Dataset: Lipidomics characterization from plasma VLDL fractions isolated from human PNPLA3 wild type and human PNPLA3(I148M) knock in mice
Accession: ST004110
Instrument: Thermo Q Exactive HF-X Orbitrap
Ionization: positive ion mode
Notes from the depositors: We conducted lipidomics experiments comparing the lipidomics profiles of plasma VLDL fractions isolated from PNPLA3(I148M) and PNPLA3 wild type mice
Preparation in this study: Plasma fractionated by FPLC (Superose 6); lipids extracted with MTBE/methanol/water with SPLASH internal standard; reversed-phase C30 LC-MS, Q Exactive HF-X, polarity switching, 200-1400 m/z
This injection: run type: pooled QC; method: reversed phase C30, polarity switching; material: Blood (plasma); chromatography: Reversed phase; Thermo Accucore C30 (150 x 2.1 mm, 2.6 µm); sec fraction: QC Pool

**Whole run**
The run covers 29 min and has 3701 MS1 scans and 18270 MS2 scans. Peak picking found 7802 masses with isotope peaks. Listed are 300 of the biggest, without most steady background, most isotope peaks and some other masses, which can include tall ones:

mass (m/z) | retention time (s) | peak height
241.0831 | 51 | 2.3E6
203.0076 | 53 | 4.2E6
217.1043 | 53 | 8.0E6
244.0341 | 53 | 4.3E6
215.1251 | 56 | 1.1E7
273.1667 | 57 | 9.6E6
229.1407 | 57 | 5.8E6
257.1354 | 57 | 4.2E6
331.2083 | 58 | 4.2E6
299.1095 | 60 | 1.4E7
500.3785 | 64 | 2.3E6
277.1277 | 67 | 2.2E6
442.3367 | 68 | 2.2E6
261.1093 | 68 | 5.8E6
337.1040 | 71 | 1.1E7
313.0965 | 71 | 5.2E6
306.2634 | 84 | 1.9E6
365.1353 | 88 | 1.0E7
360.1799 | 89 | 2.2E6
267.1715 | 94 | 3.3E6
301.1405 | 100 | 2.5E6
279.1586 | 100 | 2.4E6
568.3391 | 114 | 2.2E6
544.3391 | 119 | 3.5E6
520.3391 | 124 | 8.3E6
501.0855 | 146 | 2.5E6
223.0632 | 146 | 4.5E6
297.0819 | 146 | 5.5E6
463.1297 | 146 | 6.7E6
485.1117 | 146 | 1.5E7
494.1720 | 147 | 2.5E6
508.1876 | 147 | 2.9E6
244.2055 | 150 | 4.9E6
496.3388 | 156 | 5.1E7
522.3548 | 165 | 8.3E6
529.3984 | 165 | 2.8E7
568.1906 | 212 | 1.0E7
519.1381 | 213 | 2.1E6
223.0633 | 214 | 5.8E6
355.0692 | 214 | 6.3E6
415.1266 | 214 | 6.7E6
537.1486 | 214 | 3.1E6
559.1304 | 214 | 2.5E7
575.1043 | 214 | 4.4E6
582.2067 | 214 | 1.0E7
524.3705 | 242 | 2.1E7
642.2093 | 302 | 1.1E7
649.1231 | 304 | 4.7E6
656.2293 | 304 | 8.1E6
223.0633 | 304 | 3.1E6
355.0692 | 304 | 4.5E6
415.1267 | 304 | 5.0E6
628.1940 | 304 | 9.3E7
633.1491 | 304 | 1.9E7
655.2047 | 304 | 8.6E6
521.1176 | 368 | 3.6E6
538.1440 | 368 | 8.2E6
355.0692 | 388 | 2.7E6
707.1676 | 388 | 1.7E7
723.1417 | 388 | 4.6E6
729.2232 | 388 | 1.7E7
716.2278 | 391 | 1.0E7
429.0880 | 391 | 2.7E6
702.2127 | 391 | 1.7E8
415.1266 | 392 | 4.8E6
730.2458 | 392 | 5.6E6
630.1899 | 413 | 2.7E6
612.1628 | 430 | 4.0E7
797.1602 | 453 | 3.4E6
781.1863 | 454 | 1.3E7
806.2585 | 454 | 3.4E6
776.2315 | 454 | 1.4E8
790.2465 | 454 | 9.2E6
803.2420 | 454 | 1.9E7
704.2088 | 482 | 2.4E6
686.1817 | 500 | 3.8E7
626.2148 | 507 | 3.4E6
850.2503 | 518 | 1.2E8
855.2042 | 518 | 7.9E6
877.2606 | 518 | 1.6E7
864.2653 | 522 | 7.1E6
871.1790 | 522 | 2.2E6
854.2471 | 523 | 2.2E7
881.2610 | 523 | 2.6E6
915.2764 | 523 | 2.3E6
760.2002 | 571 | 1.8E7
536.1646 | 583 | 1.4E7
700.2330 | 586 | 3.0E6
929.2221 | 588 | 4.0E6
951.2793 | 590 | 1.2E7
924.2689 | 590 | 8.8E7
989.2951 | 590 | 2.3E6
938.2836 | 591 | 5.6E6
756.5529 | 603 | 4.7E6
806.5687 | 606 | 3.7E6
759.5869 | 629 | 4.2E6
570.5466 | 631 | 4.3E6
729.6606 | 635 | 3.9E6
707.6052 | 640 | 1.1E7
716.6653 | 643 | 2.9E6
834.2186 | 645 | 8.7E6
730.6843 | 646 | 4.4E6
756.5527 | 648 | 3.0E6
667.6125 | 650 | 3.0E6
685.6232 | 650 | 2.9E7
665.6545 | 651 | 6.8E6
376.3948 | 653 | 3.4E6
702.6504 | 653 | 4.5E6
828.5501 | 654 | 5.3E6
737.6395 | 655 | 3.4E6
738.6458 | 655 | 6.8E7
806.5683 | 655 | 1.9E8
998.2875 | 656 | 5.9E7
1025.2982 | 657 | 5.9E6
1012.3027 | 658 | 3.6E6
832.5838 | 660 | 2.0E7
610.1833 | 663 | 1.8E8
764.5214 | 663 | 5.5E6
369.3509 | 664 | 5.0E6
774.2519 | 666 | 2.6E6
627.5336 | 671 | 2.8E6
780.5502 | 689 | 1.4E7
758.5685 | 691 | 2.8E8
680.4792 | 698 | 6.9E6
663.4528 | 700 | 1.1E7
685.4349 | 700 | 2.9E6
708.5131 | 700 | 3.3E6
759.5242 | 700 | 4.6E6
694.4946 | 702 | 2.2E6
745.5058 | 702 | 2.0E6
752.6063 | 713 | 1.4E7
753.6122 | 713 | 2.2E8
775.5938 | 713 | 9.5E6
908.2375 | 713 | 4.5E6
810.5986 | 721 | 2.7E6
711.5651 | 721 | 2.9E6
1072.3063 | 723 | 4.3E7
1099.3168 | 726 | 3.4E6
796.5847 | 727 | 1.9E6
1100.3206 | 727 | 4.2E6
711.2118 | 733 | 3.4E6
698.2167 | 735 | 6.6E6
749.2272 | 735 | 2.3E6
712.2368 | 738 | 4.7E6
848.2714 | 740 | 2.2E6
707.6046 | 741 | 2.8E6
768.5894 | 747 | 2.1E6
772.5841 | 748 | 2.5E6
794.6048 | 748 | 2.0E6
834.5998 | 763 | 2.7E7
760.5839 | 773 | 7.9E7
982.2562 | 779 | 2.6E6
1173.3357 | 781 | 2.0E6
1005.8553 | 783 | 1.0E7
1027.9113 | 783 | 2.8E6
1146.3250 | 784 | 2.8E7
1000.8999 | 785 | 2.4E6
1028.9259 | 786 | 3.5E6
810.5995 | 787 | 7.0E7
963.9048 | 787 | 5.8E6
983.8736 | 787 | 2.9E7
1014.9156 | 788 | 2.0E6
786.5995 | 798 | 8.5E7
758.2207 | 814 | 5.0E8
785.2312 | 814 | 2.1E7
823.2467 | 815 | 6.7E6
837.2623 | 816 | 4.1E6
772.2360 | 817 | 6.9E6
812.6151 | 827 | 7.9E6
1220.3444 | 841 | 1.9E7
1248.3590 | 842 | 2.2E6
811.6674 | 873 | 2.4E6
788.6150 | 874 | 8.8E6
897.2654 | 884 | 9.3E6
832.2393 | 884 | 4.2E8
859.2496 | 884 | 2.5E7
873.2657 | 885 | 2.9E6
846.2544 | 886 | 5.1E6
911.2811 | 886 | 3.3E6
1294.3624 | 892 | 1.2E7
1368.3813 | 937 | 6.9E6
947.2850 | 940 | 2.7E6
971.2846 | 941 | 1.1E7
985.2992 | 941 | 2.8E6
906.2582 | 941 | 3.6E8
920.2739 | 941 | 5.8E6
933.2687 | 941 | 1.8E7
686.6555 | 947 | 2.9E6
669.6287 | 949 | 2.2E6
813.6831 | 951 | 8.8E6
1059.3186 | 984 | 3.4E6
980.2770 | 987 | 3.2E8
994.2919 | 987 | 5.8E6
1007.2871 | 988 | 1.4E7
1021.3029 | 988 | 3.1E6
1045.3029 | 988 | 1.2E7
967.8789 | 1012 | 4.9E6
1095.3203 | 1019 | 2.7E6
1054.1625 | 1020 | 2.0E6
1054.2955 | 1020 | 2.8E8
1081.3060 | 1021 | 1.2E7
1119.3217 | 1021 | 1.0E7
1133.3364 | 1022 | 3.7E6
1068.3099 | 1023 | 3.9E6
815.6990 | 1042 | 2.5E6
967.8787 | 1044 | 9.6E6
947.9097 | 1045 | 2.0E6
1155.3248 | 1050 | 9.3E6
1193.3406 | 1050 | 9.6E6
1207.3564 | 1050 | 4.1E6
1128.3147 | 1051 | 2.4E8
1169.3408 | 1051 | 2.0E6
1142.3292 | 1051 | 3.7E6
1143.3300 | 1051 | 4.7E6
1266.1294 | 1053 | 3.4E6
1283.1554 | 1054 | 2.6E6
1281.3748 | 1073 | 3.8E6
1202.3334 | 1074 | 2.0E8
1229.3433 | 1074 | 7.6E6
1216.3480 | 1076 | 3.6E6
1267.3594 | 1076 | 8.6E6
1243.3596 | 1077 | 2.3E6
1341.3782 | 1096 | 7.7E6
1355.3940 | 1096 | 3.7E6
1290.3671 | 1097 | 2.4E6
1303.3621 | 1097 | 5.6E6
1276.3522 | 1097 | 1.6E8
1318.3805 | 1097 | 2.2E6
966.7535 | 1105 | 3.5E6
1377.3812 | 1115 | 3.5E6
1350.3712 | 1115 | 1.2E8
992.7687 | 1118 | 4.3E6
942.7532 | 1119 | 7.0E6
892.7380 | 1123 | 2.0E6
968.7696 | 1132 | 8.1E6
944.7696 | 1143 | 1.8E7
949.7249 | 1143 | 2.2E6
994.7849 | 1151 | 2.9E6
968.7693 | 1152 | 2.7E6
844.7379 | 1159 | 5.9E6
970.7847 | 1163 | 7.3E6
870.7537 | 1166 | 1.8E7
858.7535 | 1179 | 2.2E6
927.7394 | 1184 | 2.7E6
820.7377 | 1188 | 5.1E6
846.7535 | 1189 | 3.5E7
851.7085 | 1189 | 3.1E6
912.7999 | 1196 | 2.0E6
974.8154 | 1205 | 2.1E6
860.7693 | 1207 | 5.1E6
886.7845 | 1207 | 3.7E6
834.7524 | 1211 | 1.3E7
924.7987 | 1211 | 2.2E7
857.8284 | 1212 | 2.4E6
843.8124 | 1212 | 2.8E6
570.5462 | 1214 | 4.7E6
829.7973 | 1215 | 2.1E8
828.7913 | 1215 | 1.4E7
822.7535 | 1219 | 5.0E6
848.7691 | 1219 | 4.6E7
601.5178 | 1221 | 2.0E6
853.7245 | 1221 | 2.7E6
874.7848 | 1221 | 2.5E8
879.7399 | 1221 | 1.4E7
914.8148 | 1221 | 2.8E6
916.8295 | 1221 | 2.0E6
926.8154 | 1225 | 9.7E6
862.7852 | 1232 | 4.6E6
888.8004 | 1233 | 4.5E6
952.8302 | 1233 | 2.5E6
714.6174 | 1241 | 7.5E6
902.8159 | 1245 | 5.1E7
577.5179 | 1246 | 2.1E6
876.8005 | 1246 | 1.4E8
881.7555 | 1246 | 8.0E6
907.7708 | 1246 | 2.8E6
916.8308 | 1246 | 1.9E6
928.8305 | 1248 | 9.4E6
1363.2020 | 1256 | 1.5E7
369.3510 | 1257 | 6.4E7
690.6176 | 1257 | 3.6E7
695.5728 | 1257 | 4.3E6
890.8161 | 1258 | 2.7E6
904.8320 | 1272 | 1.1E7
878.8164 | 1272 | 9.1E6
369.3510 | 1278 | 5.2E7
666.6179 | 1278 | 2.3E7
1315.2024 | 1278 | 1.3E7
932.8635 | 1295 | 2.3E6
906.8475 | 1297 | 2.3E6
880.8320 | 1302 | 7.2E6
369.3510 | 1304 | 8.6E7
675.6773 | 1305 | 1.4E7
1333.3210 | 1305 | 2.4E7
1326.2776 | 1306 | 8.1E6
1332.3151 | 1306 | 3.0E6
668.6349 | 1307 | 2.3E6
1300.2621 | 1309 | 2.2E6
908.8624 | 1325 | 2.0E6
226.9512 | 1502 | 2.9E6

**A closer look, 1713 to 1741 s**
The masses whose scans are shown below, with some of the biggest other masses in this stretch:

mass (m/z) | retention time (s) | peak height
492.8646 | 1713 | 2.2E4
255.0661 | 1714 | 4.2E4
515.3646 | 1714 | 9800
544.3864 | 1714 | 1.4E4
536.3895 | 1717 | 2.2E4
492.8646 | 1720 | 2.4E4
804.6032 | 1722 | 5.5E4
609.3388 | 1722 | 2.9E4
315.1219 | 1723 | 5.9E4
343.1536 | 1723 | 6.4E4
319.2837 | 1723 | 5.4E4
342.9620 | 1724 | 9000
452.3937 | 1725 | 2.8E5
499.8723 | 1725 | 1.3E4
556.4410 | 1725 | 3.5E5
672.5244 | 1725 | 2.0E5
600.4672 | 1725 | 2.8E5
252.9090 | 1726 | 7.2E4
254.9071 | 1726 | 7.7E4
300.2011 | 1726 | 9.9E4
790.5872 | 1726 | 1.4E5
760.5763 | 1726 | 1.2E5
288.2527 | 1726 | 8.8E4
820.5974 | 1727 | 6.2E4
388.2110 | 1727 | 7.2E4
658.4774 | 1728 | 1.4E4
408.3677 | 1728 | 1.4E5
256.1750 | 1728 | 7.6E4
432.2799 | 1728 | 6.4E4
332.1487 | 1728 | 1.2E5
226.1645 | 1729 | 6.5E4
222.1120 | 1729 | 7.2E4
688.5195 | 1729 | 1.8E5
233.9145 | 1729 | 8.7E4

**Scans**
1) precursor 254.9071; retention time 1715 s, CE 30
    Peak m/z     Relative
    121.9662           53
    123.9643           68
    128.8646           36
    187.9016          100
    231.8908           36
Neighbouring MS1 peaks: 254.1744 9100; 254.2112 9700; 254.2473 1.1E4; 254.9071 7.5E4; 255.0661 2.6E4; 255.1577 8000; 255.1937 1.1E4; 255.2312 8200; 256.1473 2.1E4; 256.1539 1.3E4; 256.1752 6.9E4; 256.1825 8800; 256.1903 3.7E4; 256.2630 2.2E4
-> Reads as inorganic or metal-containing ion. (p = 0.80)

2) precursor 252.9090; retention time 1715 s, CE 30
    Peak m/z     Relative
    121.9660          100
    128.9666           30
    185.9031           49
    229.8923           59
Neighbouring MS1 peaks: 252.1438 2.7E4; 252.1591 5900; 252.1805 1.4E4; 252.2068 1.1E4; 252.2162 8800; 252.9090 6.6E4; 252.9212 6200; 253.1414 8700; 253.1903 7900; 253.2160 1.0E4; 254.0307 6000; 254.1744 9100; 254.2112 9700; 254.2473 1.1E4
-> Reads as inorganic or metal-containing ion. (p = 0.80)

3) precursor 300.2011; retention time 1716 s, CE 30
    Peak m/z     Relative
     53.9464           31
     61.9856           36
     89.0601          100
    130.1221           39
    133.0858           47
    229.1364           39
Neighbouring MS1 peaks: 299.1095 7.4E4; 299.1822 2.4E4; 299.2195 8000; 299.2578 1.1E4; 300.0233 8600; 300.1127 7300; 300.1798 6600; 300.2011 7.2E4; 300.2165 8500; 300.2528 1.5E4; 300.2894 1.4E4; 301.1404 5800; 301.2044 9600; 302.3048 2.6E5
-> Tentative composition C12H30NO7+. (p = 0.58).
Fragment ions: 133.0858 C6H13O3+; 89.0601 C4H9O2+

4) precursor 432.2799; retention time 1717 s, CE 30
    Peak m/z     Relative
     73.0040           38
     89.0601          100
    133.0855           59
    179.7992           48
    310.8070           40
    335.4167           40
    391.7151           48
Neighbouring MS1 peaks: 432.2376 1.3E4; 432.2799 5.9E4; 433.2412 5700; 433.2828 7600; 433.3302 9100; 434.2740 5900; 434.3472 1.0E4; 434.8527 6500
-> Tentative composition C18H42NO10+. Some main peaks are unassigned, so the spectrum may be mixed.

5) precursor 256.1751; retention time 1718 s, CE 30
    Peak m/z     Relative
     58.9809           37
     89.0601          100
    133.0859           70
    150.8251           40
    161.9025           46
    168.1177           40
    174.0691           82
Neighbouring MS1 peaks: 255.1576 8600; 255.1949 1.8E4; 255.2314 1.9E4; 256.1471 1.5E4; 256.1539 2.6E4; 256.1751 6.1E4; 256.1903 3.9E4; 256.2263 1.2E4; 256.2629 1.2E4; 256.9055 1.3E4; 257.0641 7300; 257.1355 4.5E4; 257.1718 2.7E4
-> [M+NH4]+ of C10H22O6; best candidate, uncertain: pentaethylene glycol, OCCOCCOCCOCCOCCO. The spectrum may be mixed.

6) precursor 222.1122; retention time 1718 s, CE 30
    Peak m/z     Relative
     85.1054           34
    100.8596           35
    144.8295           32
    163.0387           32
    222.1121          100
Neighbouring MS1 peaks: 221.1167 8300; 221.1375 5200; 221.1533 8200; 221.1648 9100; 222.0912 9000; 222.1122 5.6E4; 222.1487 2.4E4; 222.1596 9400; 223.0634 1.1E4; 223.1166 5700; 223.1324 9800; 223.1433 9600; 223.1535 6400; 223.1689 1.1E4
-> Tentative composition C12H16NO3+.

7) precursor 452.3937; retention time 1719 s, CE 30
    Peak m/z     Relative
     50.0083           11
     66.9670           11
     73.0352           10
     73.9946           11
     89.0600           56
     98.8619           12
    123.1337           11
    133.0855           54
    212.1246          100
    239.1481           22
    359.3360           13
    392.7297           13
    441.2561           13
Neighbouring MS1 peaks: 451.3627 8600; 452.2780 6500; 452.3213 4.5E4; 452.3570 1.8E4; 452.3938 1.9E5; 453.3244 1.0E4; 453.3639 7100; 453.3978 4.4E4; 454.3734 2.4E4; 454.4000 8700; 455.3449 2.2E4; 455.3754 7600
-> Composition C24H54NO6+; not identified further. A better scan would help confirm this. Some main peaks are unassigned, so the spectrum may be mixed.

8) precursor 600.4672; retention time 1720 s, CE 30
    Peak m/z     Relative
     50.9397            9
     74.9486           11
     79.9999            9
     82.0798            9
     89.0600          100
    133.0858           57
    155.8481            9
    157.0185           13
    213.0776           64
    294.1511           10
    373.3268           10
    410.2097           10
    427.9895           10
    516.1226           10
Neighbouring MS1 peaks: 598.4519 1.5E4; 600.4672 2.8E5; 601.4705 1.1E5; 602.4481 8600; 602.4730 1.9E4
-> [M+NH4]+ of C30H62O10: Polidocanol, CCCCCCCCCCCCOCCOCCOCCOCCOCCOCCOCCOCCOCCO, or an isomer much like it. (p = 1.00). Class: Organooxygen compounds.
Fragment ions: 133.0858 C6H13O3+; 89.0600 C4H9O2+
Structure candidates for C30H62O10 [M+NH4]+, most likely first: 0.44 Polidocanol, CCCCCCCCCCCCOCCOCCOCCOCCOCCOCCOCCOCCOCCO; 0.05 CCCCCCOCCOCCOCCOCCOCCOCCOCCOCCOCCOCCCCCC; 0.05 CCCCCCCCOCCOCCOCCOCCOCCOCCOCCOCCOCCOCCCC; 0.04 CCCCCCCOCCOCCOCCOCCOCCOCCOCCOCCOCCOCCCCC; 0.04 CCCCCCCCCCCCC(O)COCCOCCOCCOCCOCCOCCOCCOCCO; 0.38 none of these

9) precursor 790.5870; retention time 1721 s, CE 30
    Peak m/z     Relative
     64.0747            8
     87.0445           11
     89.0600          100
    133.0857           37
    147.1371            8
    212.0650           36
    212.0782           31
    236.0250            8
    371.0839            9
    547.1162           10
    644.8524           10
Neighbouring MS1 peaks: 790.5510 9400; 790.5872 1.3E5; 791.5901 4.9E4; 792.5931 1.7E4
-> Tentative composition C39H84NO14+. The call may need more than this one scan. (p = 0.73).
Fragment ions: 133.0857 C6H13O3+; 89.0600 C4H9O2+; 87.0445 C4H7O2+
Structure candidates for C39H80O14 [M+NH4]+, most likely first: 0.17 CCCCCCCCCCCCCOCCOCCOCCOCCOCCOCCOCCOCCOCCOCCOCCOCCOCCO; 0.03 CC(C)CCCCCCCCCCOCCOCCOCCOCCOCCOCCOCCOCCOCCOCCOCCOCCOCCO; 0.80 none of these

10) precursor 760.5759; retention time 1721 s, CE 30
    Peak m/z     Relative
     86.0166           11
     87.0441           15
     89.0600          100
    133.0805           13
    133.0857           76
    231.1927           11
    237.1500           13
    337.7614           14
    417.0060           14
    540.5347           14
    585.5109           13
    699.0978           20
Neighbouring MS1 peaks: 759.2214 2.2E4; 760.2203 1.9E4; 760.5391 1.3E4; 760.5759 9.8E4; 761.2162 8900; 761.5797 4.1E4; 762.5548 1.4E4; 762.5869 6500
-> By mass alone: 133.0857 C6H13O3+, 89.0600 C4H9O2+, 87.0441 C4H7O2+. Often a marker: 133.0857 (polyethylene glycol unit), 89.0600 (polyethylene glycol unit); isomers are possible.

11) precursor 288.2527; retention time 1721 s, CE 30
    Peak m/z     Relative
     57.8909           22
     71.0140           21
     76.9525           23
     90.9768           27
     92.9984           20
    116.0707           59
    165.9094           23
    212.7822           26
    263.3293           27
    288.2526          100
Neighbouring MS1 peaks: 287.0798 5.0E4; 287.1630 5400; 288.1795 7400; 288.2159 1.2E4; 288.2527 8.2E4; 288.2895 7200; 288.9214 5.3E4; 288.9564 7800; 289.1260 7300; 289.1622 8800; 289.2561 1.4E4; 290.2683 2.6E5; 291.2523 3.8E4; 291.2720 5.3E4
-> Tentative composition C16H34NO3+.

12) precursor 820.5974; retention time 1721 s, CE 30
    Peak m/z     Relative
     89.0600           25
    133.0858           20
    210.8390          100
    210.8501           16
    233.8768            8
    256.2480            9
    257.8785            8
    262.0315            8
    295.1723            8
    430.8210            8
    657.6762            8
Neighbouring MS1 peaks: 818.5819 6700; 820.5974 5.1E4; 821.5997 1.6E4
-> By mass alone: 133.0858 C6H13O3+, 89.0600 C4H9O2+. Often a marker: 133.0858 (polyethylene glycol unit), 89.0600 (polyethylene glycol unit); isomers are possible.

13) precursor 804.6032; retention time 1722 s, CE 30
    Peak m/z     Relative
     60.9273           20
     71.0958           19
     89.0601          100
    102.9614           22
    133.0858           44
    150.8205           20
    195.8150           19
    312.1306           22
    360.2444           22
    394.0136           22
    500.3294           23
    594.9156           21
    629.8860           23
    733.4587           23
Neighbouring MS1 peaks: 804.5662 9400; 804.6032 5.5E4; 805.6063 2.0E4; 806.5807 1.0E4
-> By mass alone: 133.0858 C6H13O3+, 89.0601 C4H9O2+. Often a marker: 133.0858 (polyethylene glycol unit), 89.0601 (polyethylene glycol unit); isomers are possible.

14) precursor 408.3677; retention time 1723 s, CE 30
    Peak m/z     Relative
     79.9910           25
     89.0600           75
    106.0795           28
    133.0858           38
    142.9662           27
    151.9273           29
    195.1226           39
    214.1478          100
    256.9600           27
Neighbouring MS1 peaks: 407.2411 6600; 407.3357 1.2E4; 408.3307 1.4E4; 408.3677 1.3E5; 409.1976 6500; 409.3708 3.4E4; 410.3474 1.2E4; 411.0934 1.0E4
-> Tentative composition C22H50NO5+. The call may need more than this one scan. Some main peaks are unassigned, so the spectrum may be mixed.

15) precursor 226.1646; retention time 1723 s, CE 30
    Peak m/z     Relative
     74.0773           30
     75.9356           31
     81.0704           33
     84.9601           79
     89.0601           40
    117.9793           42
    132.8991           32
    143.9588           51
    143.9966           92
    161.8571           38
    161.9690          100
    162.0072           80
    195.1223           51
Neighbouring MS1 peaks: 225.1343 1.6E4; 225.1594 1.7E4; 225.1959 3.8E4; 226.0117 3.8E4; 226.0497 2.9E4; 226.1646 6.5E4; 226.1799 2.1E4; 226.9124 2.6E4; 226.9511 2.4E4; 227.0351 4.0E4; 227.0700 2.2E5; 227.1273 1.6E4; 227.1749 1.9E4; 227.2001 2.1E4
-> Tentative composition C9H24NO5+. The call may need more than this one scan. Some main peaks are unassigned, so the spectrum may be mixed. The spectrum may be mixed.

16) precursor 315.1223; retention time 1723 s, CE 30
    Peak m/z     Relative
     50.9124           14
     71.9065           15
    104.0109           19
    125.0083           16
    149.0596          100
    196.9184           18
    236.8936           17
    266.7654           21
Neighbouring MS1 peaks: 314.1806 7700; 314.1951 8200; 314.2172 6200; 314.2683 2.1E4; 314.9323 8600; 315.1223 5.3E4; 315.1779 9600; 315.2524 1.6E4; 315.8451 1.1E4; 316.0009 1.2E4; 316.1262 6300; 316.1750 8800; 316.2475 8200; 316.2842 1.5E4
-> Tentative composition C18H19O5+. (p = 0.59).
Fragment ions: 149.0596 C9H9O2+
Structure candidates for C18H18O5 [M+H]+, most likely first: 0.10 Diethylene glycol dibenzoate, O=C(OCCOCCOC(=O)c1ccccc1)c1ccccc1; 0.90 none of these

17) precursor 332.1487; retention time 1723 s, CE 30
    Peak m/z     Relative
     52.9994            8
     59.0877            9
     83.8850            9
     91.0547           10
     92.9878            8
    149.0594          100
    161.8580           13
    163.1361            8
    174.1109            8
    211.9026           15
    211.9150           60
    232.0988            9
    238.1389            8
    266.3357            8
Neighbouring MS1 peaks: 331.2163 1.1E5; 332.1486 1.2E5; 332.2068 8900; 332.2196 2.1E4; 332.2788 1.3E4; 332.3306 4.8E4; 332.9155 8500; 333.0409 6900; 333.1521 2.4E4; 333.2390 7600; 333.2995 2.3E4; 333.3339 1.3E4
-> Tentative composition C18H22NO5+. (p = 0.68).
Fragment ions: 149.0594 C9H9O2+; 91.0547 C7H7+

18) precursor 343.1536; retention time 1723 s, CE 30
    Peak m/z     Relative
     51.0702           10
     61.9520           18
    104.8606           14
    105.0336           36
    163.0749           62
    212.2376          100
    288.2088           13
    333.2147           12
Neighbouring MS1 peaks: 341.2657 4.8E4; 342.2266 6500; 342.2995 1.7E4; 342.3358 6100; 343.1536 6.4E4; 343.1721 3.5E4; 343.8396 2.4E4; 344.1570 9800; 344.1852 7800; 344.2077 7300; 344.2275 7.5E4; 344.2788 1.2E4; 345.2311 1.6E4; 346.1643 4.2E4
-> Tentative composition C20H23O5+. Some main peaks are unassigned, so the spectrum may be mixed.

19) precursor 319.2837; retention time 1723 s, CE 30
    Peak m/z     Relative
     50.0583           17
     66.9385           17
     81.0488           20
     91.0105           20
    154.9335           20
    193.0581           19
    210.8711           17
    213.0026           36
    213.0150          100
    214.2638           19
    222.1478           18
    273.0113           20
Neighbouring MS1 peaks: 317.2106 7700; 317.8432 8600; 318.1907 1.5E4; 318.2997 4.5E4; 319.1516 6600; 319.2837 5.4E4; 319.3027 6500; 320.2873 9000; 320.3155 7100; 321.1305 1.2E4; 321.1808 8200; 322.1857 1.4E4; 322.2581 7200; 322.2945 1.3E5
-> Tentative composition C18H39O4+. A better scan would help confirm this. Some main peaks are unassigned, so the spectrum may be mixed.

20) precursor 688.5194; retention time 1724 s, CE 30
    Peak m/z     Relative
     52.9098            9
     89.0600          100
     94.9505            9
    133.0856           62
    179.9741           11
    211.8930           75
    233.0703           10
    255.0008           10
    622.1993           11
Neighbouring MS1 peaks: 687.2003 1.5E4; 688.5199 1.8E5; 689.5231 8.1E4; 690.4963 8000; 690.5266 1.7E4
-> Tentative composition C34H74NO12+. (p = 0.55).
Fragment ions: 133.0856 C6H13O3+; 89.0600 C4H9O2+
Structure candidates for C34H70O12 [M+NH4]+, most likely first: 0.22 CCCCCCCCCCCCOCCOCCOCCOCCOCCOCCOCCOCCOCCOCCOCCO; 0.78 none of these

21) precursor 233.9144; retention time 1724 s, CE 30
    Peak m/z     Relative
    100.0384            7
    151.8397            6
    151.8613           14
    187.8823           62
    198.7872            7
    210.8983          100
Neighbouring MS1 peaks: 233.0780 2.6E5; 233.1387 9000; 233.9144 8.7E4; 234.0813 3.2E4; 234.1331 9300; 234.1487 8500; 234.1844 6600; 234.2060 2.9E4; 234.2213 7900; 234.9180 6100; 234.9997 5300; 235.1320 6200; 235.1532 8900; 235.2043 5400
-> Reads as inorganic or metal-containing ion. (p = 0.80) The spectrum may be mixed.

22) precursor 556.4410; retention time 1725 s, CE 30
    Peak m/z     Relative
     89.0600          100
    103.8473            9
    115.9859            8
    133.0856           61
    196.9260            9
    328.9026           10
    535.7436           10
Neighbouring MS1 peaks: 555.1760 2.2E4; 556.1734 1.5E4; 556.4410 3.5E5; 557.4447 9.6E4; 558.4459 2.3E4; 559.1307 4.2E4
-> C28H62NO9+; most likely C28H58O9 as [M+NH4]+. No structure assigned. (p = 0.71). Class: Organooxygen compounds.
Fragment ions: 133.0856 C6H13O3+; 89.0600 C4H9O2+
Structure candidates for C28H58O9 [M+NH4]+, most likely first: 0.46 Octaethylene glycol monododecyl ether, CCCCCCCCCCCCOCCOCCOCCOCCOCCOCCOCCOCCO; 0.10 CCCCCCOCCOCCOCCOCCOCCOCCOCCOCCOCCCCCC; 0.06 CCCCCCCOCCOCCOCCOCCOCCOCCOCCOCCOCCCCC; 0.38 none of these

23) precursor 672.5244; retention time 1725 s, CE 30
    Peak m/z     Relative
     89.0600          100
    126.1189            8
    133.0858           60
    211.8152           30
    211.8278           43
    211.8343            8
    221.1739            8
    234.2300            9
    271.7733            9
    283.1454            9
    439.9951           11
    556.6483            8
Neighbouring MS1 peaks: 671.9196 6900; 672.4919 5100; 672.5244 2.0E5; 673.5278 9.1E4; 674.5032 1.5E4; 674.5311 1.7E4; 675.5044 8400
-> C34H74NO11+; most likely C34H70O11 as [M+NH4]+. No structure assigned. (p = 0.87). Class: Organooxygen compounds. A better scan would help confirm this.
Fragment ions: 133.0858 C6H13O3+; 89.0600 C4H9O2+
Structure candidates for C34H70O11 [M+NH4]+, most likely first: 0.29 CCCCCCCCCCCCCCOCCOCCOCCOCCOCCOCCOCCOCCOCCOCCO; 0.05 CCCCCCCCCCCCOCCOCCOCCOCCOCCOCCOCCOCCOCCOCCOCC; 0.66 none of these

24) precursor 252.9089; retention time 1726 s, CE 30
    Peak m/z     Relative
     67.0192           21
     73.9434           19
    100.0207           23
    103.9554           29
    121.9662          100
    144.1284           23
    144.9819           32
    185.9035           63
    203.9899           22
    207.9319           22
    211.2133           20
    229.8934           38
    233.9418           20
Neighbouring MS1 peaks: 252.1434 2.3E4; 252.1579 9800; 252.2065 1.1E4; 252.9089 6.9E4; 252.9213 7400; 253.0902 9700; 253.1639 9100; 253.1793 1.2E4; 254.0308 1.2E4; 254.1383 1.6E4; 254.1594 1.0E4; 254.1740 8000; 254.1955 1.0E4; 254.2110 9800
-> Reads as inorganic or metal-containing ion. (p = 0.65)

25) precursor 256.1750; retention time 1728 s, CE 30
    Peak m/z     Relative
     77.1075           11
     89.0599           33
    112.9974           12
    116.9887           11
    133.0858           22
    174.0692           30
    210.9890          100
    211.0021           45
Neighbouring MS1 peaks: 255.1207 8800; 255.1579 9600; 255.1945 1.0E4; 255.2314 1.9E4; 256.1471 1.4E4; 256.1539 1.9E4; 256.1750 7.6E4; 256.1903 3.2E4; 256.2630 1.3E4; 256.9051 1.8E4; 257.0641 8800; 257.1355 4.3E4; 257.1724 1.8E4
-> Composition C10H26NO6+; not identified further. This ion alone may not settle the call. Some main peaks are unassigned, so the spectrum may be mixed. The spectrum may be mixed.

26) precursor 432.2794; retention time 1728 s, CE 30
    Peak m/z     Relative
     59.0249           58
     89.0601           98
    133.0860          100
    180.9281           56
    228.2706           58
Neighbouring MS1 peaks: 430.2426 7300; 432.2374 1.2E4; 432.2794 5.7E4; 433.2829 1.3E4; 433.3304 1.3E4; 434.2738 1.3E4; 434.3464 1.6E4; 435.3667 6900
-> Tentative composition C18H42NO10+. (p = 0.86).
Fragment ions: 133.0860 C6H13O3+; 89.0601 C4H9O2+

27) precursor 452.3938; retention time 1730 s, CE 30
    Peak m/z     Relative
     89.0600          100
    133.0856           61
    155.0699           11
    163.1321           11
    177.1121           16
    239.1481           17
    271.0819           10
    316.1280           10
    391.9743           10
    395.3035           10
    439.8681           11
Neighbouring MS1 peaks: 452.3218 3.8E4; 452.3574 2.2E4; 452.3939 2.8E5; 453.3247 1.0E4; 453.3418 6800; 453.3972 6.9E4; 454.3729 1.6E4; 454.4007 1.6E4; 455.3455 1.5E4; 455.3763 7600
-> [M+NH4]+ of C24H50O6; a weak lead is CCCCCCCCCCCCCCOCCOCCOCCOCCOCCO or something close to it. (p = 0.52). Class: Organooxygen compounds.
Fragment ions: 163.1321 C8H19O3+; 155.0699 C8H11O3+
Structure candidates for C24H50O6 [M+NH4]+, most likely first: 0.42 CCCCCCCCCCCCCCOCCOCCOCCOCCOCCO; 0.58 none of these

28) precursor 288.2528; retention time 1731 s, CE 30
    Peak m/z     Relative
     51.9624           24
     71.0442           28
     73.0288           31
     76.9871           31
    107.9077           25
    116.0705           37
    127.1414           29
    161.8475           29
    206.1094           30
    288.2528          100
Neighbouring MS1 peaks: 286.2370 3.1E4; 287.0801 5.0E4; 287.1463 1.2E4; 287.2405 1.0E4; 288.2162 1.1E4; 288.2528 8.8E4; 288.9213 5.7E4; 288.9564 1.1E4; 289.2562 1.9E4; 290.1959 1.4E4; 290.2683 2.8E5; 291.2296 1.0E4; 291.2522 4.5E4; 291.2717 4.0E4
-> Tentative composition C16H34NO3+. Some main peaks are unassigned, so the spectrum may be mixed.

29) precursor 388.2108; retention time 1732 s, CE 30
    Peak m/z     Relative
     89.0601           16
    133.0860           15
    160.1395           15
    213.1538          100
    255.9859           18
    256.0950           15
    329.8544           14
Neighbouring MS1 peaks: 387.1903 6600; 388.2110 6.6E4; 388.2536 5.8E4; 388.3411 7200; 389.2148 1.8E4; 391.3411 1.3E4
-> Tentative composition C22H30NO5+. A better scan would help confirm this. Some main peaks are unassigned, so the spectrum may be mixed.

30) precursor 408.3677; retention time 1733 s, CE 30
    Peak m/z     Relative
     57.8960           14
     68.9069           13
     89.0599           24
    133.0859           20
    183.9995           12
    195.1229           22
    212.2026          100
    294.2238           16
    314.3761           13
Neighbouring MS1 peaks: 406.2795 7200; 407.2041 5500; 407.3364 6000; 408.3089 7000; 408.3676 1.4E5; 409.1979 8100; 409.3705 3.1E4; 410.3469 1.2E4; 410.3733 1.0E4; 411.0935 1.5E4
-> Tentative composition C22H50NO5+. The call may need more than this one scan.

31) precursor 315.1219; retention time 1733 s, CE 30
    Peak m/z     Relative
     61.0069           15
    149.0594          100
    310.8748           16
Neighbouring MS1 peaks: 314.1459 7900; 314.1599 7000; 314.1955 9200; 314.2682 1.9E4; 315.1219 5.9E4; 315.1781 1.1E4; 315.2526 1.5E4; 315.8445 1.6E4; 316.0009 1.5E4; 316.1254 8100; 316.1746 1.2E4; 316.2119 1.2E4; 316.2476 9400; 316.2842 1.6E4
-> Tentative composition C18H19O5+. (p = 0.64).
Fragment ions: 149.0594 C9H9O2+

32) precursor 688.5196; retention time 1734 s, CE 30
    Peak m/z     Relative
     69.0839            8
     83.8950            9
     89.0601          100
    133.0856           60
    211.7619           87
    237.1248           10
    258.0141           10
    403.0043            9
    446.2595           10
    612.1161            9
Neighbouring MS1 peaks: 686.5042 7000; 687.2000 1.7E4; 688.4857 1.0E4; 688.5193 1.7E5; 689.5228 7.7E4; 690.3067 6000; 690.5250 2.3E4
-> Tentative composition C34H74NO12+. (p = 0.60).
Fragment ions: 446.2595 C18H40NO11+; 133.0856 C6H13O3+; 89.0601 C4H9O2+
Structure candidates for C34H70O12 [M+NH4]+, most likely first: 0.22 CCCCCCCCCCCCOCCOCCOCCOCCOCCOCCOCCOCCOCCOCCOCCO; 0.04 CCCCCCCOCCOCCOCCOCCOCCOCCOCCOCCOCCOCCOCCOCCCCC; 0.04 CCCCCCOCCOCCOCCOCCOCCOCCOCCOCCOCCOCCOCCOCCCCCC; 0.04 CCCCCCCCCOCCOCCOCCOCCOCCOCCOCCOCCOCCOCCOCCOCCC; 0.66 none of these

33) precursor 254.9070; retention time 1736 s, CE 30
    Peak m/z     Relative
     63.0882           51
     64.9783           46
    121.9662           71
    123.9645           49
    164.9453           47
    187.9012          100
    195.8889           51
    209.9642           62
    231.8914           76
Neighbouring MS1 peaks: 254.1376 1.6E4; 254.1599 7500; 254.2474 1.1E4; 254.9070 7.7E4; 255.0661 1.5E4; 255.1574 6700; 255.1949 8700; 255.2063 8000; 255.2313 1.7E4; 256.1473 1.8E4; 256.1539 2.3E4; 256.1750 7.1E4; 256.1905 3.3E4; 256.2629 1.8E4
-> Reads as inorganic or metal-containing ion. (p = 0.65)

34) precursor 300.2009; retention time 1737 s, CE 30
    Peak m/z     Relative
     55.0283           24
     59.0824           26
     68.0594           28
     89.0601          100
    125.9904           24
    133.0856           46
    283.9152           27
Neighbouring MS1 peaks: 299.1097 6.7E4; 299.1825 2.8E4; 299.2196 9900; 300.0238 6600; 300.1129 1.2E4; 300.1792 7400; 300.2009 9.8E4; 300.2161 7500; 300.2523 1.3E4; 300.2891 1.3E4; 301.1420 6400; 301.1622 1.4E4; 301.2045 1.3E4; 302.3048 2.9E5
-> [M+NH4]+ of C12H26O7; best candidate, uncertain: Hexaethylene glycol, OCCOCCOCCOCCOCCOCCO. A better scan would help confirm this. (p = 0.52).
Fragment ions: 133.0856 C6H13O3+; 89.0601 C4H9O2+
Structure candidates for C12H26O7 [M+NH4]+, most likely first: 0.52 Hexaethylene glycol, OCCOCCOCCOCCOCCOCCO; 0.48 none of these

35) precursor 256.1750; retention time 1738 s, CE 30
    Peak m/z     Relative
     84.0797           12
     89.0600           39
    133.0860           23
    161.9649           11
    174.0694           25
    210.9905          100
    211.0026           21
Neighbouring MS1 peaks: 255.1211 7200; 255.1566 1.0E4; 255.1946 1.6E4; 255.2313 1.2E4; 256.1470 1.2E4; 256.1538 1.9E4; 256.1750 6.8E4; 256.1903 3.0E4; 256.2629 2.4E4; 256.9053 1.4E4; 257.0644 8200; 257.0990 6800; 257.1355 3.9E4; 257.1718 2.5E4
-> Composition C10H26NO6+; not identified further. This ion alone may not settle the call. Some main peaks are unassigned, so the spectrum may be mixed. The spectrum may be mixed.

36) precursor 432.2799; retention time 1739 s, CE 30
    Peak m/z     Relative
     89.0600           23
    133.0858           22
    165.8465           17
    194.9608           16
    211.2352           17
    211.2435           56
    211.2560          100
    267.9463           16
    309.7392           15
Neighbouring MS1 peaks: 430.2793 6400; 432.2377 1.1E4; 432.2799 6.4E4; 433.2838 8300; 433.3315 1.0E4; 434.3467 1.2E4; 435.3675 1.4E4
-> Tentative composition C18H42NO10+. A better scan would help confirm this. Some main peaks are unassigned, so the spectrum may be mixed.

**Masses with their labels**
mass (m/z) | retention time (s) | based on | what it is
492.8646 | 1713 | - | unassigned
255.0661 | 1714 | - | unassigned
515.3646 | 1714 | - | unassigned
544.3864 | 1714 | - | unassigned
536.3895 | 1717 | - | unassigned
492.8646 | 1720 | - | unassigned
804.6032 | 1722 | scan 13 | unassigned
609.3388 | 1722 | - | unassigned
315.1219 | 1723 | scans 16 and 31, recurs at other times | tentatively C18H19O5+ (perhaps background, or a peak's tail)
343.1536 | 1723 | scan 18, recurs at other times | tentatively C20H23O5+ (the spectrum may be mixed) (perhaps background, or a peak's tail)
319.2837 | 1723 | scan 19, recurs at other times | tentatively C18H39O4+ (the spectrum may be mixed) (perhaps background, or a peak's tail)
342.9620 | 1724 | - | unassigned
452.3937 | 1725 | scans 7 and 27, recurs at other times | tentatively CCCCCCCCCCCCCCOCCOCCOCCOCCOCCO or an isomer, C24H50O6 [M+NH4]+, usually a lab contaminant (perhaps background, or a peak's tail)
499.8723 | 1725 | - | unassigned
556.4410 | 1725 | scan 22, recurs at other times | probably C28H58O9 [M+NH4]+ (perhaps background, or a peak's tail)
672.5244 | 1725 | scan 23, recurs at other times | probably C34H70O11 [M+NH4]+ (perhaps background, or a peak's tail)
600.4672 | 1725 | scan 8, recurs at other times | Polidocanol or an isomer, C30H62O10 [M+NH4]+, usually a lab contaminant (perhaps background, or a peak's tail)
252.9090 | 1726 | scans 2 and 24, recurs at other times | probably an inorganic or metal-containing ion (perhaps background, or a peak's tail)
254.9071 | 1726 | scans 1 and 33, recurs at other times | probably an inorganic or metal-containing ion (perhaps background, or a peak's tail)
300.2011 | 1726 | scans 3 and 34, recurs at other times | tentatively Hexaethylene glycol, C12H26O7 [M+NH4]+, usually a lab contaminant (perhaps background, or a peak's tail)
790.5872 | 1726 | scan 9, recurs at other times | tentatively C39H84NO14+ (perhaps background, or a peak's tail)
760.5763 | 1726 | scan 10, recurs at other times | unassigned (perhaps background, or a peak's tail)
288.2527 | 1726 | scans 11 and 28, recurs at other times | tentatively C16H34NO3+ (perhaps background, or a peak's tail)
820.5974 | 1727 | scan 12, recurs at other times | unassigned (perhaps background, or a peak's tail)
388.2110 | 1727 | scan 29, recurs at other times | tentatively C22H30NO5+ (the spectrum may be mixed) (perhaps background, or a peak's tail)
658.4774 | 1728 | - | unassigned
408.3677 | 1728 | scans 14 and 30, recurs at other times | tentatively C22H50NO5+ (the spectrum may be mixed) (perhaps background, or a peak's tail)
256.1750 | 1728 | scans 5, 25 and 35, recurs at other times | tentatively pentaethylene glycol, C10H22O6 [M+NH4]+ (the spectrum may be mixed), usually a lab contaminant (perhaps background, or a peak's tail)
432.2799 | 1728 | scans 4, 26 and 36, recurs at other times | tentatively C18H42NO10+ (the spectrum may be mixed) (perhaps background, or a peak's tail)
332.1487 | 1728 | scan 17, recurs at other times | tentatively C18H22NO5+ (perhaps background, or a peak's tail)
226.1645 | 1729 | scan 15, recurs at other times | tentatively C9H24NO5+ (the spectrum may be mixed) (perhaps background, or a peak's tail)
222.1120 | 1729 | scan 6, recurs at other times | tentatively C12H16NO3+ (perhaps background, or a peak's tail)
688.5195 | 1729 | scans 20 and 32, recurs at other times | tentatively C34H74NO12+ (perhaps background, or a peak's tail)
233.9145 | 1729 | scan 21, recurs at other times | probably an inorganic or metal-containing ion (perhaps background, or a peak's tail)